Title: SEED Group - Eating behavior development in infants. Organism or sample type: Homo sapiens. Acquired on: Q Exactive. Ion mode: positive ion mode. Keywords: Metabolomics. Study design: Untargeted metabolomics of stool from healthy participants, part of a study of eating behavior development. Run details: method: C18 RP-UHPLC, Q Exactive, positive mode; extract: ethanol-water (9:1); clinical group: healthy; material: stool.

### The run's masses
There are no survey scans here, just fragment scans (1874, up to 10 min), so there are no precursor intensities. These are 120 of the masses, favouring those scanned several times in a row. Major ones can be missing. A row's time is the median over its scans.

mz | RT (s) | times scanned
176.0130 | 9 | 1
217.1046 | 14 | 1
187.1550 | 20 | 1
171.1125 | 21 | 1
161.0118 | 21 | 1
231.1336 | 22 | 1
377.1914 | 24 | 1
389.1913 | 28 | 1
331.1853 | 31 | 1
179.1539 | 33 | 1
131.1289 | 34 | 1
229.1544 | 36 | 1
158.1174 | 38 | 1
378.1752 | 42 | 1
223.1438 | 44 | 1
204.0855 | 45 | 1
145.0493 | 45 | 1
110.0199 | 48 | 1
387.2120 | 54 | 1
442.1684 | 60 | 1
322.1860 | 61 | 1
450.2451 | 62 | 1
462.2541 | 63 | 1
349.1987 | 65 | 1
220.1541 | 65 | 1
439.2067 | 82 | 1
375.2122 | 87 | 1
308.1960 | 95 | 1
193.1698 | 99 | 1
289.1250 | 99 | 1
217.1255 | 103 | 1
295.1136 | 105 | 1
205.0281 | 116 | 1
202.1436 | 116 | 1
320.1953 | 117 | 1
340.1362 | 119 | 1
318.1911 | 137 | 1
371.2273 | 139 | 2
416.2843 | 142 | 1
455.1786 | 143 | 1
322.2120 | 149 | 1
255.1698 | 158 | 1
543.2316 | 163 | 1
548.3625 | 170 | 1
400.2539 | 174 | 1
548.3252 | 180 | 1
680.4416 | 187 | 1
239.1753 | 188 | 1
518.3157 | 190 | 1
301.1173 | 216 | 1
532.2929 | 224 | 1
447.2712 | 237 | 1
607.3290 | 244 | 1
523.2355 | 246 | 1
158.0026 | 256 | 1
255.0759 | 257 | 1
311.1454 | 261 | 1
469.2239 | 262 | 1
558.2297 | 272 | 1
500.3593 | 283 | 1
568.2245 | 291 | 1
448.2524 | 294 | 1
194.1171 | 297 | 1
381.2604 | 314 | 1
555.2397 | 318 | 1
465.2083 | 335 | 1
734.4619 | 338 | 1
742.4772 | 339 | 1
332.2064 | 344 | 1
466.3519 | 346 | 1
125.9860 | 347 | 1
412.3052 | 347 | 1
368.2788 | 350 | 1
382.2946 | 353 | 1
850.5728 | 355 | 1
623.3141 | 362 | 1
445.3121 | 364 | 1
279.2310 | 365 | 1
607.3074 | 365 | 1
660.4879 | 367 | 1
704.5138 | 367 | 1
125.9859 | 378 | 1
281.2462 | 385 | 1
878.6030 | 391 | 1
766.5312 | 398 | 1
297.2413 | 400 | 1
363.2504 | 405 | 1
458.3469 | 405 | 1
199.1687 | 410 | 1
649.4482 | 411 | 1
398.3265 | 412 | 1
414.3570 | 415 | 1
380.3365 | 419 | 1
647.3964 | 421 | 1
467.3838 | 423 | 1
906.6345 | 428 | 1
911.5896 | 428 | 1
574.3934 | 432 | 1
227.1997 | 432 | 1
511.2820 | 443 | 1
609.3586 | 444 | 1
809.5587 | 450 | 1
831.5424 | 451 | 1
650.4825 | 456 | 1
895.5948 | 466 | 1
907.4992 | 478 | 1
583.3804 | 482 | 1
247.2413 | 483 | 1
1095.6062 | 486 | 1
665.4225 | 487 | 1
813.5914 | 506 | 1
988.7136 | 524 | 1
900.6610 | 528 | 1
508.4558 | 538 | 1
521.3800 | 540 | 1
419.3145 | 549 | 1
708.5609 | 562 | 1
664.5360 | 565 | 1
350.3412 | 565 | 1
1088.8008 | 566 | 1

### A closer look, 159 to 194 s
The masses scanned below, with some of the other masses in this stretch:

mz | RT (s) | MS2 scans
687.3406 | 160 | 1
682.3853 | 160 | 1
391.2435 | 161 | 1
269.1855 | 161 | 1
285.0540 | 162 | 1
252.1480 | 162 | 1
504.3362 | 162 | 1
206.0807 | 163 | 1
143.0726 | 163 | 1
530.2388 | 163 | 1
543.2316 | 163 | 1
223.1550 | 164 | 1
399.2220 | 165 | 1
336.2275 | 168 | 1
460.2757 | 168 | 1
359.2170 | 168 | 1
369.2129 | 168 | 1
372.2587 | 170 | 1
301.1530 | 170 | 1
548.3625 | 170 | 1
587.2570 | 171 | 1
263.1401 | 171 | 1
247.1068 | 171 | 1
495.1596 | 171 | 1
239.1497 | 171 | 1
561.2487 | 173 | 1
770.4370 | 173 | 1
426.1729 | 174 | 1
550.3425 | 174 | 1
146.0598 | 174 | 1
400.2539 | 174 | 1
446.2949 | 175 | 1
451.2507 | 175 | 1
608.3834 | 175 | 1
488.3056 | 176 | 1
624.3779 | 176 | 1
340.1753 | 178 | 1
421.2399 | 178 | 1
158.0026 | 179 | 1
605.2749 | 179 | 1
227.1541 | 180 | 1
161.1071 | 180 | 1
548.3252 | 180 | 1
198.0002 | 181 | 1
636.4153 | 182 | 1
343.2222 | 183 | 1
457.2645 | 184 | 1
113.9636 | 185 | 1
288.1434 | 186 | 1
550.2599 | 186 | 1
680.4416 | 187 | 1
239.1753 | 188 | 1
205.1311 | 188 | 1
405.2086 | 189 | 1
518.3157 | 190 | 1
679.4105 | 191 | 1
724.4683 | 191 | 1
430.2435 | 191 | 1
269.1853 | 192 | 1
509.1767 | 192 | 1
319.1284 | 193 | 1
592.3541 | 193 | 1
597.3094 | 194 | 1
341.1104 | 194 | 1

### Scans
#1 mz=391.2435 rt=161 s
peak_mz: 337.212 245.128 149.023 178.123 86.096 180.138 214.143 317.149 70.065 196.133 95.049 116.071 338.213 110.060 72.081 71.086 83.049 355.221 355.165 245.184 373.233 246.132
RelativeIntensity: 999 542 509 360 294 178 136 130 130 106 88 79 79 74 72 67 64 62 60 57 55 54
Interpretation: Likely formula C18H34N2O7 ([M+H]+, ion C18H35N2O7+). Class: Carboxylic acids and derivatives.
Fragment ions: 70.065 C4H8N+; 71.086 C5H11+; 72.081 C4H10N+; 83.049 C5H7O+; 86.096 C5H12N+; 95.049 C6H7O+; 110.060 C6H8NO+; 116.071 C5H10NO2+; 149.023 C8H5O3+; 178.123 C11H16NO+; 180.138 C11H18NO+; 196.133 C11H18NO2+; 214.143 C11H20NO3+; 337.212 C18H29N2O4+ (3 H2O lost); 355.221 C18H31N2O5+ (2 H2O lost); 373.233 C18H33N2O6+ (H2O lost)

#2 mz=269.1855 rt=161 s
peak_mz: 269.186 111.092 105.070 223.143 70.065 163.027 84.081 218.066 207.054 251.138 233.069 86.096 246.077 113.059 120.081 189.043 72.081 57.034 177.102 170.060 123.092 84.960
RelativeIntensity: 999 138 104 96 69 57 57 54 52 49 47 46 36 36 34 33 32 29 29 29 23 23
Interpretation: Ion formula probably C14H25N2O3+.
Fragment ions: 57.034 C3H5O+; 70.065 C4H8N+; 72.081 C4H10N+; 84.081 C5H10N+; 86.096 C5H12N+; 105.070 C8H9+; 111.092 C6H11N2+; 113.059 C6H9O2+; 120.081 C8H10N+; 123.092 C7H11N2+; 223.143 C12H19N2O2+ (C2H6O lost); 269.186 C14H25N2O3+ precursor

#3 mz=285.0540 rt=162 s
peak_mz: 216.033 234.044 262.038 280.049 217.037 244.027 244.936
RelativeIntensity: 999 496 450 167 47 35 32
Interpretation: Reads as calcium adduct ion (CaC13H13N2O3+).

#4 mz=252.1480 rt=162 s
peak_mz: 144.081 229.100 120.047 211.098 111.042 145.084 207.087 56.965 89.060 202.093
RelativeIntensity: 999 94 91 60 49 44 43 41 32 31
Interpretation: Ion formula probably C16H18N3+.
Fragment ions: 144.081 C10H10N+

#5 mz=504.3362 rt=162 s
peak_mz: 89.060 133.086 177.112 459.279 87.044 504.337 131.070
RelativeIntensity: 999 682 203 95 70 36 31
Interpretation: Tentatively CCOCCOCCOCCOCCOCCOCCOCCOCCOCCOCCO (C22H46O11, [M+NH4]+).
Candidates for C22H46O11 [M+NH4]+, with the chance of each: CCOCCOCCOCCOCCOCCOCCOCCOCCOCCOCCO 64%; OCCOCCOCCOCCOCCCCOCCOCCOCCOCCOCCO 3%; none of these 33%
Fragment ions: 87.044 C4H7O2+; 89.060 C4H9O2+; 177.112 C8H17O4+; 459.279 C20H43O11+ (C2H7N lost); 504.337 C22H50NO11+ precursor

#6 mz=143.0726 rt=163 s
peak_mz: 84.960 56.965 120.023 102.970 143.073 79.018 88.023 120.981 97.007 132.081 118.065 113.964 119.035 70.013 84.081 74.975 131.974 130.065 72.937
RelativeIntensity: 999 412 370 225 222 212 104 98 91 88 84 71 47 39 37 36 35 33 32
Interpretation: Not annotated.

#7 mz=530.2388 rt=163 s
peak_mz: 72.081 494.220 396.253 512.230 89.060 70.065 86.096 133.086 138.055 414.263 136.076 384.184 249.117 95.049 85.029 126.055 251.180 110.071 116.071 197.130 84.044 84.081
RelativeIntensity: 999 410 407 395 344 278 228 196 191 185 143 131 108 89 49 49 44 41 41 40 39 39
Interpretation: Tentative formulas, best first: C23H41NNaO9S+ 0.39; C25H40NO9S+ 0.20. Neutral losses: H2O to 512.230, 2 H2O to 494.220, C6H10O4 to 384.184. Fragments with one fitting formula: 89.060 C4H9O2+, 86.096 C5H12N+, 72.081 C4H10N+, 70.065 C4H8N+. Possible markers: 89.060 (polyethylene glycol unit), 86.096 (leucine or isoleucine immonium), 70.065 (proline immonium).

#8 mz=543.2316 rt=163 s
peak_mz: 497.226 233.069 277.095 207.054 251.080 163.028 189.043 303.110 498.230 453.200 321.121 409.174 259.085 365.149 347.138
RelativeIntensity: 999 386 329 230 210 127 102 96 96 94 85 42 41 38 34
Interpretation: Ion formula probably C26H36N2NaO9+. Another ion of the same compound would help confirm this.
Fragment ions: 189.043 C11H6N2Na+; 303.110 C17H16N2NaO2+; 321.121 C17H18N2NaO3+; 497.226 C25H34N2NaO7+ (CH2O2 lost)

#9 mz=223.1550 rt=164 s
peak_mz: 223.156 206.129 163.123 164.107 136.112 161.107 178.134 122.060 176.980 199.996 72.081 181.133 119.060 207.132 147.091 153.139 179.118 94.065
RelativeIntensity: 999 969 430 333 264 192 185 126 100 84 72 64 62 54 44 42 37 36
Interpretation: Likely formula C11H18N4O ([M+H]+, ion C11H19N4O+).
Fragment ions: 72.081 C4H10N+; 119.060 C7H7N2+; 122.060 C7H8NO+; 136.112 C9H14N+ (C2H5N3O lost); 147.091 C9H11N2+ (C2H8N2O lost); 153.139 C9H17N2+ (C2H2N2O lost); 161.107 C10H13N2+ (CH6N2O lost); 163.123 C10H15N2+ (CH4N2O lost); 164.107 C10H14NO+ (CH5N3 lost); 178.134 C10H16N3+ (CH3NO lost); 181.133 C10H17N2O+ (CH2N2 lost); 206.129 C11H16N3O+ (NH3 lost); 223.156 C11H19N4O+ precursor

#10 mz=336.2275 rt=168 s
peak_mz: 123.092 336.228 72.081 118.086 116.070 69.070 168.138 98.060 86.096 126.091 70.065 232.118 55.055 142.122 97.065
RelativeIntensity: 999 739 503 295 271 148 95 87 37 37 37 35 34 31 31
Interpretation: Ion formula probably C18H30N3O3+.
Fragment ions: 69.070 C5H9+; 72.081 C4H10N+; 98.060 C5H8NO+; 116.070 C5H10NO2+; 118.086 C5H12NO2+; 123.092 C7H11N2+; 168.138 C10H18NO+; 336.228 C18H30N3O3+ precursor

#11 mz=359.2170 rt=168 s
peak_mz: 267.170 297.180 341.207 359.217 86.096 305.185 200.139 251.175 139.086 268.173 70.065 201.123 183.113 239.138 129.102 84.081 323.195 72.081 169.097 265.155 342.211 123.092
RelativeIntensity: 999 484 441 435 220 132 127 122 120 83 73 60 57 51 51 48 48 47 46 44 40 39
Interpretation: Ion formula probably C17H31N2O6+.
Fragment ions: 70.065 C4H8N+; 72.081 C4H10N+; 84.081 C5H10N+; 86.096 C5H12N+; 129.102 C6H13N2O+; 139.086 C7H11N2O+; 169.097 C8H13N2O2+; 183.113 C9H15N2O2+; 201.123 C9H17N2O3+; 239.138 C12H19N2O3+; 251.175 C14H23N2O2+; 265.155 C14H21N2O3+; 267.170 C14H23N2O3+ (C3H8O3 lost); 297.180 C15H25N2O4+ (C2H6O2 lost); 305.185 C17H25N2O3+ (3 H2O lost); 323.195 C17H27N2O4+ (2 H2O lost); 341.207 C17H29N2O5+ (H2O lost); 359.217 C17H31N2O6+ precursor

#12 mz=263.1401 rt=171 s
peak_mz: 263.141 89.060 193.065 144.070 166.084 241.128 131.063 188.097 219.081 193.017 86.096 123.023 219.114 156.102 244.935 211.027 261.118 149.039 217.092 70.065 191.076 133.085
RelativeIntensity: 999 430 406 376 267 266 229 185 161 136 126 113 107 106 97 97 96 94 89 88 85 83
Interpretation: Tentative formulas, best first: C11H23N2O3S+ 0.10. Fragments with one fitting formula: 89.060 C4H9O2+, 86.096 C5H12N+, 70.065 C4H8N+. Possible markers: 89.060 (polyethylene glycol unit), 86.096 (leucine or isoleucine immonium), 70.065 (proline immonium).

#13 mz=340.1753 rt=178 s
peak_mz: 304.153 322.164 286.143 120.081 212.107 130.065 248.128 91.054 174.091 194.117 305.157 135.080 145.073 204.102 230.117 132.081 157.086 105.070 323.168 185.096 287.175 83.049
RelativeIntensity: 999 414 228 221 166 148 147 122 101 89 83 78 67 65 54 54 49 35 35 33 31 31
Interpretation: The ion is C17H26NO6+.
Fragment ions: 91.054 C7H7+; 120.081 C8H10N+; 130.065 C9H8N+; 132.081 C9H10N+; 135.080 C9H11O+; 157.086 C8H13O3+; 174.091 C11H12NO+; 194.117 C11H16NO2+; 204.102 C12H14NO2+; 212.107 C14H14NO+; 230.117 C14H16NO2+; 248.128 C14H18NO3+ (C3H8O3 lost); 286.143 C17H20NO3+ (3 H2O lost); 304.153 C17H22NO4+ (2 H2O lost); 322.164 C17H24NO5+ (H2O lost)

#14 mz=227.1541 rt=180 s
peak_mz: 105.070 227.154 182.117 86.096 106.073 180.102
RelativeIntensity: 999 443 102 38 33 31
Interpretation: The ion is C15H19N2+.
Fragment ions: 105.070 C8H9+; 227.154 C15H19N2+ precursor

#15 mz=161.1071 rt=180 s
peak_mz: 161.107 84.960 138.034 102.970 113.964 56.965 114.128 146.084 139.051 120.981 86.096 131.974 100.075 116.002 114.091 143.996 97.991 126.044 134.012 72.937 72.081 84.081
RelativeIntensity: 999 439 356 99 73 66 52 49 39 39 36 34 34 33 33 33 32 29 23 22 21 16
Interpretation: Ion formula probably C10H13N2+. This spectrum alone may not be enough to confirm it.

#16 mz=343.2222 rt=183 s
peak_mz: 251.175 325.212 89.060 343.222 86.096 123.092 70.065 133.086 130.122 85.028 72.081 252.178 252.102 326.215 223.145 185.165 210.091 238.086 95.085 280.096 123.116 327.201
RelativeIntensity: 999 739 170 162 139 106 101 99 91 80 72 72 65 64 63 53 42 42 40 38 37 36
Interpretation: Ion formula probably C17H31N2O5+.
Fragment ions: 70.065 C4H8N+; 72.081 C4H10N+; 85.028 C4H5O2+; 86.096 C5H12N+; 95.085 C7H11+; 123.092 C7H11N2+; 130.122 C7H16NO+; 185.165 C10H21N2O+; 223.145 C12H19N2O2+; 251.175 C14H23N2O2+ (C3H8O3 lost); 325.212 C17H29N2O4+ (H2O lost); 343.222 C17H31N2O5+ precursor

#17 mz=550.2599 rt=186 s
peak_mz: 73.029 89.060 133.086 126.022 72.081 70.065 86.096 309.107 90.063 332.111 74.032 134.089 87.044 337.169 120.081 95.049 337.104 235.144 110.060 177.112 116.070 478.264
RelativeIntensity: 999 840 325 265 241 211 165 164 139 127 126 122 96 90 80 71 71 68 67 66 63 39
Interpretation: Fragments with one fitting formula: 120.081 C8H10N+, 116.070 C5H10NO2+, 110.060 C6H8NO+, 89.060 C4H9O2+, 87.044 C4H7O2+, 86.096 C5H12N+, 73.029 C3H5O2+, 72.081 C4H10N+, 70.065 C4H8N+. Possible markers: 89.060 (polyethylene glycol unit), 86.096 (leucine or isoleucine immonium), 70.065 (proline immonium).

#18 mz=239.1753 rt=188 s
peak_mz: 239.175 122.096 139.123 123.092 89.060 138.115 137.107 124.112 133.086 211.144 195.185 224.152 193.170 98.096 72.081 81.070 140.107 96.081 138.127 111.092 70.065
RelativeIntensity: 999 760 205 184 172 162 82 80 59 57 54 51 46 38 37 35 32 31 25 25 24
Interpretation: Likely formula C13H22N2O2 ([M+H]+, ion C13H23N2O2+). Class: Carboxylic acids and derivatives.
Fragment ions: 72.081 C4H10N+; 81.070 C6H9+; 96.081 C6H10N+; 98.096 C6H12N+; 122.096 C8H12N+; 123.092 C7H11N2+; 124.112 C8H14N+; 137.107 C8H13N2+; 139.123 C8H15N2+; 140.107 C8H14NO+ (C5H9NO lost); 193.170 C12H21N2+ (CH2O2 lost); 195.185 C12H23N2+ (CO2 lost); 211.144 C11H19N2O2+ (C2H4 lost); 239.175 C13H23N2O2+ precursor

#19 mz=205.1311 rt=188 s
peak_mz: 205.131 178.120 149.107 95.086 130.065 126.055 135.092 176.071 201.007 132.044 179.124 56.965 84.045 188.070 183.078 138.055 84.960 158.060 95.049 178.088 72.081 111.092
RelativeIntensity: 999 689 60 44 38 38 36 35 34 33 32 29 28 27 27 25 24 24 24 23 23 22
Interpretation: The ion is C10H18N2NaO+. A better scan would help confirm this.
Fragment ions: 84.045 C4H6NO+; 95.086 C7H11+; 135.092 C8H11N2+; 149.107 C9H13N2+; 178.120 C9H17NNaO+ (HCN lost); 205.131 C10H18N2NaO+ precursor

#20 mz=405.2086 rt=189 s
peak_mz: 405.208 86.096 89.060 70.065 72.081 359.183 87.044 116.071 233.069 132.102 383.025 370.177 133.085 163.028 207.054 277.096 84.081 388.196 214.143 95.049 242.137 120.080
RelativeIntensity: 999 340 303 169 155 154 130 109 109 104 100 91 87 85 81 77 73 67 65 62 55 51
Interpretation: Fragments with one fitting formula: 120.080 C8H10N+, 116.071 C5H10NO2+, 89.060 C4H9O2+, 87.044 C4H7O2+, 86.096 C5H12N+, 84.081 C5H10N+, 72.081 C4H10N+, 70.065 C4H8N+. Possible markers: 120.080 (phenylalanine immonium), 89.060 (polyethylene glycol unit), 86.096 (leucine or isoleucine immonium).

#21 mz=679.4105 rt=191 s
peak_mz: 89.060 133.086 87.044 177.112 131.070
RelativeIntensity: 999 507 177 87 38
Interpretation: [M+H]+ of C30H62O16, probably HO-PEG15-OH, OCCOCCOCCOCCOCCOCCOCCOCCOCCOCCOCCOCCOCCOCCOCCO. Class: Organooxygen compounds.
Candidates for C30H62O16 [M+H]+, with the chance of each: HO-PEG15-OH, OCCOCCOCCOCCOCCOCCOCCOCCOCCOCCOCCOCCOCCOCCOCCO 86%; none of these 14%
Fragment ions: 87.044 C4H7O2+; 89.060 C4H9O2+ (*CCOCCO); 177.112 C8H17O4+ (*CCOCCOCCOCCO)

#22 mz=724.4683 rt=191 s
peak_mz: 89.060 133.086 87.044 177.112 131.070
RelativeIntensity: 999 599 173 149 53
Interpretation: Ion formula probably C32H70NO16+.
Candidates for C32H66O16 [M+NH4]+, with the chance of each: OCCOCCOCCOCCOCCOCCOCCOCCCCOCCOCCOCCOCCOCCOCCOCCO (in silico) 11%; CCOCCOCCOCCOCCOCCOCCOCCOCCOCCOCCOCCOCCOCCOCCOCCO 4%; none of these 85%
Fragment ions: 87.044 C4H7O2+; 89.060 C4H9O2+; 131.070 C6H11O3+; 177.112 C8H17O4+

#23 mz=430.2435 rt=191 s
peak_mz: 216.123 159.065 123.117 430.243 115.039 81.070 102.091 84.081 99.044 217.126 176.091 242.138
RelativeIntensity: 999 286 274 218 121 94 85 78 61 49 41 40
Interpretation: [M+H]+ of C21H35NO8, probably COC(=O)CCC(=O)OCCN1C(C)(C)CC(OC(=O)CCC(=O)OC)CC1(C)C. Class: Carboxylic acids and derivatives.
Candidates for C21H35NO8 [M+H]+, with the chance of each: COC(=O)CCC(=O)OCCN1C(C)(C)CC(OC(=O)CCC(=O)OC)CC1(C)C 78%; none of these 22%
Fragment ions: 81.070 C6H9+; 84.081 C5H10N+ tetrahydropyridinium (piperidine type); 99.044 C5H7O2+; 102.091 C5H12NO+; 115.039 C5H7O3+ (*C(=O)CCC(=O)OC); 123.117 C9H15+; 159.065 C7H11O4+ (*CCOC(=O)CCC(=O)OC); 176.091 C7H14NO4+; 216.123 C10H18NO4+; 430.243 C21H36NO8+ precursor

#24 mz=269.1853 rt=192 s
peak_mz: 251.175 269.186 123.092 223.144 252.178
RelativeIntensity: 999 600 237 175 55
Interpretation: Ion formula probably C14H25N2O3+.
Fragment ions: 123.092 C7H11N2+; 223.144 C12H19N2O2+ (C2H6O lost); 251.175 C14H23N2O2+ (H2O lost); 269.186 C14H25N2O3+ precursor

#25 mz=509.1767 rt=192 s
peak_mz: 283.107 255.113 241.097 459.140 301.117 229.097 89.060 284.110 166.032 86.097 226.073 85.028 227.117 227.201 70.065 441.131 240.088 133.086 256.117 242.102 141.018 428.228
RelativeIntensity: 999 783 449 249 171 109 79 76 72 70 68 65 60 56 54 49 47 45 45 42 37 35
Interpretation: Tentative formulas, best first: C23H29N2O11+ 0.12. Fragments with one fitting formula: 89.060 C4H9O2+, 86.097 C5H12N+, 85.028 C4H5O2+, 70.065 C4H8N+.

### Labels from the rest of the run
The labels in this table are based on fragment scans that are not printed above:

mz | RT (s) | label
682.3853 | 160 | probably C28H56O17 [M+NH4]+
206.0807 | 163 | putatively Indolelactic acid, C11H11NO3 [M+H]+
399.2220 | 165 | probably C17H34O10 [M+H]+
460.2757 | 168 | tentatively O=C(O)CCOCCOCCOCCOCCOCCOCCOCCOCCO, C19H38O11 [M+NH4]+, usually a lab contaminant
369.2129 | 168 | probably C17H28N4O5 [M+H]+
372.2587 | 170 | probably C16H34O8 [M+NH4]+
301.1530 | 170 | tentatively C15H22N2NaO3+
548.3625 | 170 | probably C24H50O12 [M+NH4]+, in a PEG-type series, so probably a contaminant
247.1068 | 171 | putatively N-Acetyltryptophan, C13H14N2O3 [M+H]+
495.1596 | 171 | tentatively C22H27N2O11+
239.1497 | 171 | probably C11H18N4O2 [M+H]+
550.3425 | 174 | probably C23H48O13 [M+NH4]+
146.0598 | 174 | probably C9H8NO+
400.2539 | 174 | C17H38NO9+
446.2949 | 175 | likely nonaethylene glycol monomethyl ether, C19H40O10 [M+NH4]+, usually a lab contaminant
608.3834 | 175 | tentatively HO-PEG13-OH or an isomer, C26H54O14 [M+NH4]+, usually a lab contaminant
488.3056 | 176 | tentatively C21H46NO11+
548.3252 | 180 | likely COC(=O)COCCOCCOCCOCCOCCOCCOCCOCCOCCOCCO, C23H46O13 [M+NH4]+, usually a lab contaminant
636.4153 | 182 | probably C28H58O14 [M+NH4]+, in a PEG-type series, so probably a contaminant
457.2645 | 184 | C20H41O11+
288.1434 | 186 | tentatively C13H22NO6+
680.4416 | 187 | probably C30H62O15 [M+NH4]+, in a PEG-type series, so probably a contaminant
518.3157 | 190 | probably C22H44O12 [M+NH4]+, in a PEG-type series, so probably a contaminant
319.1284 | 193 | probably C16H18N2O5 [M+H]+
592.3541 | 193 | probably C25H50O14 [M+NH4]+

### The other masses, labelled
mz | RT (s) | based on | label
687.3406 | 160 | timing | probably [M+Na]+ of the molecule that gives 682.3853 (C28H56O17)
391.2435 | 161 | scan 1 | probably C18H34N2O7 [M+H]+
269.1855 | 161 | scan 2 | tentatively C14H25N2O3+
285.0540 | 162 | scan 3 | probably a calcium adduct ion
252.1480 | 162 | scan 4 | tentatively C16H18N3+
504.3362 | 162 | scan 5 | tentatively CCOCCOCCOCCOCCOCCOCCOCCOCCOCCOCCO, C22H46O11 [M+NH4]+, usually a lab contaminant
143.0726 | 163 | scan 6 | no label
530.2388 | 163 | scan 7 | no label
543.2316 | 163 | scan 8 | tentatively C26H36N2NaO9+
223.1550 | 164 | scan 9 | probably C11H18N4O [M+H]+
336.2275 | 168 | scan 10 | tentatively C18H30N3O3+
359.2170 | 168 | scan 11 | tentatively C17H31N2O6+
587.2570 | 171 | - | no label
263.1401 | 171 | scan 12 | no label
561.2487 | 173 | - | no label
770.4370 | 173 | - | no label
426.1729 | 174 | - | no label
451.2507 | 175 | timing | probably [M+Na]+ of the molecule that gives 446.2949 (likely nonaethylene glycol monomethyl ether), usually a lab contaminant
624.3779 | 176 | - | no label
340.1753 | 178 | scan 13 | C17H26NO6+
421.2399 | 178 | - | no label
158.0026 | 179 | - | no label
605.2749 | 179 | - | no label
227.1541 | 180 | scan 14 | C15H19N2+
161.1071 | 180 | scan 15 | tentatively C10H13N2+
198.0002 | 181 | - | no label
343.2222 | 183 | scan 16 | tentatively C17H31N2O5+
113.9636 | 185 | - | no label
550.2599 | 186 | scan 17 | no label
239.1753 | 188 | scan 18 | probably C13H22N2O2 [M+H]+
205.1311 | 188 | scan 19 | probably C10H18N2NaO+
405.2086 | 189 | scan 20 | no label
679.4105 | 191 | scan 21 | likely HO-PEG15-OH, C30H62O16 [M+H]+, usually a lab contaminant
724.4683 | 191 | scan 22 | tentatively C32H70NO16+, in a PEG-type series, so probably a contaminant
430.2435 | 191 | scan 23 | likely COC(=O)CCC(=O)OCCN1C(C)(C)CC(OC(=O)CCC(=O)OC)CC1(C)C, C21H35NO8 [M+H]+, usually a lab contaminant
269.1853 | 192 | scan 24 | tentatively C14H25N2O3+
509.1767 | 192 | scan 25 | no label
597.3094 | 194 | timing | probably [M+Na]+ of the molecule that gives 592.3541 (C25H50O14)
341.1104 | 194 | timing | probably [M+Na]+ of the molecule that gives 319.1284 (C16H18N2O5)

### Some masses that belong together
- At 160 s, 2 masses probably come from one molecule, C28H56O17: 682.3853 [M+NH4]+ and 687.3406 [M+Na]+.
- At 175 s, 2 masses probably come from one molecule, likely nonaethylene glycol monomethyl ether (C19H40O10), usually a lab contaminant: 446.2949 [M+NH4]+ and 451.2507 [M+Na]+.
- At 193 s, 2 masses probably come from one molecule, C16H18N2O5: 319.1284 [M+H]+ and 341.1104 [M+Na]+.
- At 193 s, 2 masses probably come from one molecule, C25H50O14: 592.3541 [M+NH4]+ and 597.3094 [M+Na]+.